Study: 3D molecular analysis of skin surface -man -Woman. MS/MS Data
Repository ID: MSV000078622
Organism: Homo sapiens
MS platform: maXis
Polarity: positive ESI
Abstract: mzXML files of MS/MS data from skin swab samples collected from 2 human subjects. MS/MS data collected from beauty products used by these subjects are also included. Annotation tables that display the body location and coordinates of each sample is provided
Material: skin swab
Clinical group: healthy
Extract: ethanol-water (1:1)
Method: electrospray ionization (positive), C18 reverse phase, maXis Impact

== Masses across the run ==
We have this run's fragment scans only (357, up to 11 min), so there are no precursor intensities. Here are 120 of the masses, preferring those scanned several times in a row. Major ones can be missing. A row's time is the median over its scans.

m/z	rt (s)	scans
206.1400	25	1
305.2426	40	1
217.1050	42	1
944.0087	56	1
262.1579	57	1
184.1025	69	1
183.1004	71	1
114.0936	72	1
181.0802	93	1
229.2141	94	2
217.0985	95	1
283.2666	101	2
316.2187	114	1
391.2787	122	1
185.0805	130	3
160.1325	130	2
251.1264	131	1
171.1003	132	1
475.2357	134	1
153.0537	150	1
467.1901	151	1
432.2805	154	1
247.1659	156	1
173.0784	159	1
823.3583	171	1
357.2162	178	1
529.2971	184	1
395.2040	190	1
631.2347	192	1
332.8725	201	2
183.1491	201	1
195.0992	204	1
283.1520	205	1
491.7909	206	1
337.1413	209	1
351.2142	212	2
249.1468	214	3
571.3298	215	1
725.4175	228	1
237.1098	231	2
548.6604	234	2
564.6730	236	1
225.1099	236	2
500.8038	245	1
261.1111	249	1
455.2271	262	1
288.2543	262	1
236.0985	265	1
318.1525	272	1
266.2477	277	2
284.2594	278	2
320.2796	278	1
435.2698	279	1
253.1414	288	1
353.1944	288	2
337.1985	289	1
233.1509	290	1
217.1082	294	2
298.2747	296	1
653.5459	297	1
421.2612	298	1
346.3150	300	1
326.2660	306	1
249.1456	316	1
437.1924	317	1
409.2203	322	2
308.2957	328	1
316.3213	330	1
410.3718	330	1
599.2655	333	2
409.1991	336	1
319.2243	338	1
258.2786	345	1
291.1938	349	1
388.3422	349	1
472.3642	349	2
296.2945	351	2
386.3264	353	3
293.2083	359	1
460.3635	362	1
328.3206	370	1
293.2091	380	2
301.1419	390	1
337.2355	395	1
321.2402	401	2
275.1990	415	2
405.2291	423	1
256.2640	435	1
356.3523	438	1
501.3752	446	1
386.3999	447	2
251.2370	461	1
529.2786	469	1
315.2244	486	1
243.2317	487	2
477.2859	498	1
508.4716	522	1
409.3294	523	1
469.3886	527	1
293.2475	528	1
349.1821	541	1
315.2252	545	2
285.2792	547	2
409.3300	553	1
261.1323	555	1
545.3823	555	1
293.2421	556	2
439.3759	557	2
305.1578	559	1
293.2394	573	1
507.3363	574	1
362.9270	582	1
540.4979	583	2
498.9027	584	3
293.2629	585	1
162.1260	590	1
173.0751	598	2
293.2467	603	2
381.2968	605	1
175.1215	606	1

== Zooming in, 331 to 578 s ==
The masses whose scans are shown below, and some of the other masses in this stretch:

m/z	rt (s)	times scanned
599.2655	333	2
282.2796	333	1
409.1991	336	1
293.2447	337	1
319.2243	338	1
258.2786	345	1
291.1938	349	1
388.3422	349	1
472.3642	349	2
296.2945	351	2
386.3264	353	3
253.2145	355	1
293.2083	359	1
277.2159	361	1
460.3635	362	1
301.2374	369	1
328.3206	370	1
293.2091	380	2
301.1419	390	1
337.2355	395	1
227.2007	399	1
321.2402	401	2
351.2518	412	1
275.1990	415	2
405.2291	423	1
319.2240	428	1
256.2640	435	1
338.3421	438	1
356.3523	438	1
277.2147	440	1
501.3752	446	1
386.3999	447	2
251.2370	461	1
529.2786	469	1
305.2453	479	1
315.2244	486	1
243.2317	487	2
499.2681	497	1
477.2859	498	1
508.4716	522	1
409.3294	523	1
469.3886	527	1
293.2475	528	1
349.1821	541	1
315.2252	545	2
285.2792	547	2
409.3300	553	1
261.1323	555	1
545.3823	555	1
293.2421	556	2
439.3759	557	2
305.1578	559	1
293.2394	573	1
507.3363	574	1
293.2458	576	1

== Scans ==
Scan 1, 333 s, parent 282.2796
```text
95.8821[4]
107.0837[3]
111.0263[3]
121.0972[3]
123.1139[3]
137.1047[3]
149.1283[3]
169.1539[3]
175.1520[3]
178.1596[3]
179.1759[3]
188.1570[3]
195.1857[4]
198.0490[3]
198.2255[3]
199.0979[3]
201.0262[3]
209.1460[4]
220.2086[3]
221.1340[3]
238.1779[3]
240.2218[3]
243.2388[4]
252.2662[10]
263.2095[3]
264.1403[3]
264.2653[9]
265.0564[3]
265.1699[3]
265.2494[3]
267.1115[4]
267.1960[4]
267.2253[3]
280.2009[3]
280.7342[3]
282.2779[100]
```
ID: Ion formula probably C18H36NO+. Another ion of the same compound would help confirm this.

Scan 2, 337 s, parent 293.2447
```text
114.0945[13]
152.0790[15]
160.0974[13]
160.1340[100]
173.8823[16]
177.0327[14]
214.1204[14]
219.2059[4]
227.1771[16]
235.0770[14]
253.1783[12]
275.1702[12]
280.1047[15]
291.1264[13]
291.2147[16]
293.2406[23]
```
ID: Assigned product ions: 227.1771 C12H23N2O2+, 160.1340 C8H18NO2+, 160.0974 C7H14NO3+. [M+H]+ of C14H32N2O4; best candidate, uncertain: Edetol, CC(O)CN(CCN(CC(C)O)CC(C)O)CC(C)O. (p = 0.54).
Chance of each structure for C14H32N2O4 [M+H]+: Edetol, CC(O)CN(CCN(CC(C)O)CC(C)O)CC(C)O (54%); OCCCN(CCCO)CCN(CCCO)CCCO (19%); other (27%)

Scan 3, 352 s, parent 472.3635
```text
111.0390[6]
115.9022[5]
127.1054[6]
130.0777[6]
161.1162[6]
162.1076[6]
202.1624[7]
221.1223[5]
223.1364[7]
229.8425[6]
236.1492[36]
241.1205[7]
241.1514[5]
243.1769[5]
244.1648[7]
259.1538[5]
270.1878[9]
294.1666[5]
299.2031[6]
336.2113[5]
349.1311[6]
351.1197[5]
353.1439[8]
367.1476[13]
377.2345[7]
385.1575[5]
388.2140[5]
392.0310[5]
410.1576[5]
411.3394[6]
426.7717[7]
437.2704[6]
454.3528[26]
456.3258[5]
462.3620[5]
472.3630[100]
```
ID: Fragment formulas: 454.3528 C26H48NO5+, 241.1205 C16H17O2+, 236.1492 C10H22NO5+. Ion formula probably C26H50NO6+.

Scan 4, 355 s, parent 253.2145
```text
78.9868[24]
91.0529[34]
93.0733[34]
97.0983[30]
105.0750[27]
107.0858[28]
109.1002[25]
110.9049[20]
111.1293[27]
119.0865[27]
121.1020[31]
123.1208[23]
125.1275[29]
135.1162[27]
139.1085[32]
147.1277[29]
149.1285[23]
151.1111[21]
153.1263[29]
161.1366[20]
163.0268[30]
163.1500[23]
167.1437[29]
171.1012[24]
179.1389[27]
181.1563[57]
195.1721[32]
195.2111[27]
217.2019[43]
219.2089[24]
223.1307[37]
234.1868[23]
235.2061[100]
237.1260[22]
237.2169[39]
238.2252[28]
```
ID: Assigned ions: 235.2061 C16H27O+, 167.1437 C11H19O+, 121.1020 C9H13+, 91.0529 C7H7+. Ion formula probably C16H29O2+. Much of the strong signal is not assigned to this ion.

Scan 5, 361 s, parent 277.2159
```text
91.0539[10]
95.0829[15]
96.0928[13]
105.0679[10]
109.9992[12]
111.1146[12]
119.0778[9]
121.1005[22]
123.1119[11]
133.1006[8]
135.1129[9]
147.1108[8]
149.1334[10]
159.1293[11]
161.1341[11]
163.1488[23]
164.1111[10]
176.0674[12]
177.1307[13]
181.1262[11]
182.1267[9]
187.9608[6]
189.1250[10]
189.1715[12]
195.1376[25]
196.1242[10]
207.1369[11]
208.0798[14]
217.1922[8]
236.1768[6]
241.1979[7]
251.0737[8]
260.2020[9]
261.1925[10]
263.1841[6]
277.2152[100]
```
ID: Assigned ions: 207.1369 C13H19O2+, 195.1376 C12H19O2+, 163.1488 C12H19+, 161.1341 C12H17+, 121.1005 C9H13+, 91.0539 C7H7+. Ion formula probably C18H29O2+.

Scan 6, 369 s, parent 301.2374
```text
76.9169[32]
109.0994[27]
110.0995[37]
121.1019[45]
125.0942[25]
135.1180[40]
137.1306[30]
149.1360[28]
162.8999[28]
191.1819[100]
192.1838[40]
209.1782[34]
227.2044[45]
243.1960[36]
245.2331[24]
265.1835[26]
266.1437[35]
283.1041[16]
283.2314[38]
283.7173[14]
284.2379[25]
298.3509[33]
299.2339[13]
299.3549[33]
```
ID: Ion formula probably C17H33O4+. A better scan would help confirm this. Much of the strong signal is not assigned to this ion.

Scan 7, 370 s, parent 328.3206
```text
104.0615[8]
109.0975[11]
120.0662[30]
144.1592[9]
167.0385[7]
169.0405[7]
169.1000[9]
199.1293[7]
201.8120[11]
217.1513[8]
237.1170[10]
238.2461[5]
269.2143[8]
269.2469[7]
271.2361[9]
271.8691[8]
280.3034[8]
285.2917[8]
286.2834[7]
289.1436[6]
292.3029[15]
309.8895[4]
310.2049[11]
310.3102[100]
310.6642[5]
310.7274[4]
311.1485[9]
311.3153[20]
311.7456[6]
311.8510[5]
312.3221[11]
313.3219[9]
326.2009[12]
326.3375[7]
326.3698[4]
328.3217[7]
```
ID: Assigned product ions: 310.3102 C20H40NO+, 269.2469 C17H33O2+. Ion formula probably C20H42NO2+. (p = 0.87).
Chance of each structure for C20H41NO2 [M+H]+: N,N-Dimethylsphingosine, CCCCCCCCCCCCCC=CC(O)C(CO)N(C)C (13%); 2-(methylamino)nonadec-4-ene-1,3-diol, CCCCCCCCCCCCCCC=CC(O)C(CO)NC (4%); other (83%)

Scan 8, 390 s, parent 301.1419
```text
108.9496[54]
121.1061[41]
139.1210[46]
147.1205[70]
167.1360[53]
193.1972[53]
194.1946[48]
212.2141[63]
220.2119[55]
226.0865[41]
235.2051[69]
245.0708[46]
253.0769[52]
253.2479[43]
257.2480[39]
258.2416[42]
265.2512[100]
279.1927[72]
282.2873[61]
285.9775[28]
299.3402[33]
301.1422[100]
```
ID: Composition C16H22NaO4+; not identified further. Another ion of the same compound would help confirm this. Much of the strong signal is not assigned to this ion.

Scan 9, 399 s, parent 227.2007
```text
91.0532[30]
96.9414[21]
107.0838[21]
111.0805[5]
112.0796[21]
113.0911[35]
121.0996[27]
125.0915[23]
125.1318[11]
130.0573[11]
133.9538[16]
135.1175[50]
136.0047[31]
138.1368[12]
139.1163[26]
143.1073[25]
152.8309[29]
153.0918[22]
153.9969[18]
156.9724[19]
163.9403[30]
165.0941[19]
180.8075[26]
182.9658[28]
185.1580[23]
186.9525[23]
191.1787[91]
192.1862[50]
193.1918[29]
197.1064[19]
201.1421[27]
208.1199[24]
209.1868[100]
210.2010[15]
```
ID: Peaks explained: 191.1787 C14H23+, 91.0532 C7H7+. Composition C14H27O2+; not identified further. Much of the strong signal is not assigned to this ion.

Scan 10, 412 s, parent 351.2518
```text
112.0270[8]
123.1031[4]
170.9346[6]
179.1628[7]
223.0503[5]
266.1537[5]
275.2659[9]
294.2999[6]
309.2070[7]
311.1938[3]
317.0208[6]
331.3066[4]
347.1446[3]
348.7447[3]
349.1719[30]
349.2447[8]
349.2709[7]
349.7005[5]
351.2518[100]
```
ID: Ion formula probably C19H36NaO4+. Another ion of the same compound would help confirm this.

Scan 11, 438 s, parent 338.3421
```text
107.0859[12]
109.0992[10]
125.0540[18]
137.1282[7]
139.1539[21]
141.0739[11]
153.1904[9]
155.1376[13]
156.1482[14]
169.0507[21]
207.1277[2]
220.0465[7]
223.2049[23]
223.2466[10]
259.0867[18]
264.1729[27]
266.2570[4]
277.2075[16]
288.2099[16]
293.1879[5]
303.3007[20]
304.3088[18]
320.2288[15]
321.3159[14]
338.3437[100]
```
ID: Ion formula probably C22H44NO+. A better scan would help confirm this.

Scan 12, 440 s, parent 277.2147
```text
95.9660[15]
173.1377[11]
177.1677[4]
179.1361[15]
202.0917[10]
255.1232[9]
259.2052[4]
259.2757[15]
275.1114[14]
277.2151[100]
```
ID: Ion formula probably C16H30NaO2+. Another ion of the same compound would help confirm this.

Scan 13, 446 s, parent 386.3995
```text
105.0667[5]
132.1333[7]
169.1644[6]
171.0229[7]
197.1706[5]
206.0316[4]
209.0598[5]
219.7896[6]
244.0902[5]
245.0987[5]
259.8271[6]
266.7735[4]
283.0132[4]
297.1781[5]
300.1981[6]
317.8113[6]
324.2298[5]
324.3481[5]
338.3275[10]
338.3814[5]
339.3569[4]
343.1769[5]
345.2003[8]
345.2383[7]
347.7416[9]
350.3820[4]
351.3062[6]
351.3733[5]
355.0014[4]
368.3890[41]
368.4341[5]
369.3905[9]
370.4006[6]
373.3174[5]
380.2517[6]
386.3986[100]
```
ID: Assigned ions: 368.3890 C24H50NO+, 338.3814 C23H48N+. Ion formula probably C24H52NO2+.

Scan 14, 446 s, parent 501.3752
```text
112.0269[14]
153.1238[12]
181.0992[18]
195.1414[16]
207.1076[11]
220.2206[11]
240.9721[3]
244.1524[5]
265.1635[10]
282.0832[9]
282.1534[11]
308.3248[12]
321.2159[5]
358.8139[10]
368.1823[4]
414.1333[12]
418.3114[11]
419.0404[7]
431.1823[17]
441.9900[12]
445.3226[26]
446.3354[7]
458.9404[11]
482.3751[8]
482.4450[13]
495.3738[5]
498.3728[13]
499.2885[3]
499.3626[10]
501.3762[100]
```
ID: Ion formula probably C26H54NaO7+. Another ion of the same compound would help confirm this.

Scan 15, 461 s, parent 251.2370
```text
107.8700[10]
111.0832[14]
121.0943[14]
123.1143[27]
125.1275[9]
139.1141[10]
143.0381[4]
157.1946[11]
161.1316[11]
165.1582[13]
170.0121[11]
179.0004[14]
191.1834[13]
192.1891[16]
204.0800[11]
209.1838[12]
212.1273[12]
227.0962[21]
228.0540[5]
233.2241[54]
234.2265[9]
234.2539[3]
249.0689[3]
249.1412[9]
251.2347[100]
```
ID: Composition C17H31O+; not identified further. A better scan would help confirm this.

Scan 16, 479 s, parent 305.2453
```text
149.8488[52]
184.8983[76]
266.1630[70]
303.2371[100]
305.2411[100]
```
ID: Ion formula probably C18H34NaO2+. Another ion of the same compound would help confirm this.

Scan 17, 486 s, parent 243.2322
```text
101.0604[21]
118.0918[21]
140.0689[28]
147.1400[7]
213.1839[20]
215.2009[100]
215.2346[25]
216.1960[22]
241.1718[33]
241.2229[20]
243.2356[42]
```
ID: Fragment formulas: 215.2009 C13H27O2+, 213.1839 C13H25O2+, 101.0604 C5H9O2+. Ion formula probably C15H31O2+.

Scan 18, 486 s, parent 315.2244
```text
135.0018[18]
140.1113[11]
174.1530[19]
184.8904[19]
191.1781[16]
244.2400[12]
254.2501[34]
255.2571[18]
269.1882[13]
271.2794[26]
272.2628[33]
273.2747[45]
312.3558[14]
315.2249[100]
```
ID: Ion formula probably C14H32N2NaO4+. Another ion of the same compound would help confirm this. Much of the strong signal is not assigned to this ion.

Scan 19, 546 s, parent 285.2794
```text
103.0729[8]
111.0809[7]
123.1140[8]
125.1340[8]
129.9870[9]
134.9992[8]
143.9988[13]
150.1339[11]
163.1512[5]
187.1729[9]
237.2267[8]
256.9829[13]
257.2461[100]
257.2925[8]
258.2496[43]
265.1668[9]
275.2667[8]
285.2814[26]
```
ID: Tentatively ethyl hexadecanoate, CCCCCCCCCCCCCCCC(=O)OCC or a related isomer (C18H36O2, [M+H]+). (p = 0.61)

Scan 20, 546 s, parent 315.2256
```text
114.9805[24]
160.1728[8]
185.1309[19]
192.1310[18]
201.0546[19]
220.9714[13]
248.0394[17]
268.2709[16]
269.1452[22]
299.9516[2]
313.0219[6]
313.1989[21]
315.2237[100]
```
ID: Ion formula probably C14H32N2NaO4+. Another ion of the same compound would help confirm this.

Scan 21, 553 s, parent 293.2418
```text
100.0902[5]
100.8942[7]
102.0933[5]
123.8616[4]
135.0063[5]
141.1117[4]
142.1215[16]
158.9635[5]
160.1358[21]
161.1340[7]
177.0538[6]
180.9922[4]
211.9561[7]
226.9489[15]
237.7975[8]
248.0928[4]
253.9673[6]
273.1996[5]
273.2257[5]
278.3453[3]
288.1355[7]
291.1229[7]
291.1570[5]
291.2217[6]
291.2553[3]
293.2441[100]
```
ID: Fragment formulas: 161.1340 C12H17+, 142.1215 C8H16NO+. Ion formula probably C14H33N2O4+.

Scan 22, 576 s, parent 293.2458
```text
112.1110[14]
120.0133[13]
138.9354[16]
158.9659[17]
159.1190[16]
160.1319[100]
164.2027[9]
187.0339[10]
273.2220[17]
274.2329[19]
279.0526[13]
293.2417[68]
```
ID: [M+H]+ of C14H32N2O4, probably Edetol, CC(O)CN(CCN(CC(C)O)CC(C)O)CC(C)O. (p = 0.77). Class: Organonitrogen compounds. A better scan would help confirm this.
Chance of each structure for C14H32N2O4 [M+H]+: Edetol, CC(O)CN(CCN(CC(C)O)CC(C)O)CC(C)O (77%); other (23%)

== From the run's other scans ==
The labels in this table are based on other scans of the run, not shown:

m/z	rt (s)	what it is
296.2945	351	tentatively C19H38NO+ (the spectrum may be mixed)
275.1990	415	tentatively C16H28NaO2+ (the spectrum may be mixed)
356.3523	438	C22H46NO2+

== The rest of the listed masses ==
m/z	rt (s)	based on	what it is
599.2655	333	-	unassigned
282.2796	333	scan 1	tentatively C18H36NO+
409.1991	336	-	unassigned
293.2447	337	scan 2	tentatively Edetol, C14H32N2O4 [M+H]+, usually a lab contaminant
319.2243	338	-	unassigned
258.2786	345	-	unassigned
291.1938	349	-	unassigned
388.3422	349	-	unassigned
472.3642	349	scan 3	tentatively C26H50NO6+
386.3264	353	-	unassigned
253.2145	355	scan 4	tentatively C16H29O2+ (the spectrum may be mixed)
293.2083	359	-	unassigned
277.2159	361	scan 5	tentatively C18H29O2+
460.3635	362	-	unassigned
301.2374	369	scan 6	tentatively C17H33O4+ (the spectrum may be mixed)
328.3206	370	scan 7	tentatively C20H42NO2+
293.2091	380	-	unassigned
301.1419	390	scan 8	probably C16H22NaO4+ (the spectrum may be mixed)
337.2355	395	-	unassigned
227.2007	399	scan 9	probably C14H27O2+ (the spectrum may be mixed)
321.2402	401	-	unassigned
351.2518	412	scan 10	tentatively C19H36NaO4+
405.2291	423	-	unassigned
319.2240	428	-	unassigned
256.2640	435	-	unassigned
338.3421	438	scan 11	tentatively C22H44NO+
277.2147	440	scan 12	tentatively C16H30NaO2+
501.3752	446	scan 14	tentatively C26H54NaO7+
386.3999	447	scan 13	tentatively C24H52NO2+
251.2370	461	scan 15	probably C17H31O+
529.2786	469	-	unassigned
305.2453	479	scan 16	tentatively C18H34NaO2+
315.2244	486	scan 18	tentatively C14H32N2NaO4+ (the spectrum may be mixed)
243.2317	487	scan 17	tentatively C15H31O2+
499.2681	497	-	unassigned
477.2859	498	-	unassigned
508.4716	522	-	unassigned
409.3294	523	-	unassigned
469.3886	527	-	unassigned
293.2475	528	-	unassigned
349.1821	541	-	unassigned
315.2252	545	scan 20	tentatively C14H32N2NaO4+
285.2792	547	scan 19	tentatively ethyl hexadecanoate or an isomer, C18H36O2 [M+H]+
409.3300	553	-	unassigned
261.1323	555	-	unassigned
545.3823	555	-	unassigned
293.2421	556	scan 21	tentatively C14H33N2O4+
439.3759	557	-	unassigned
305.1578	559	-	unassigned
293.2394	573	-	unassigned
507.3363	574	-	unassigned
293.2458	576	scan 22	likely Edetol, C14H32N2O4 [M+H]+, usually a lab contaminant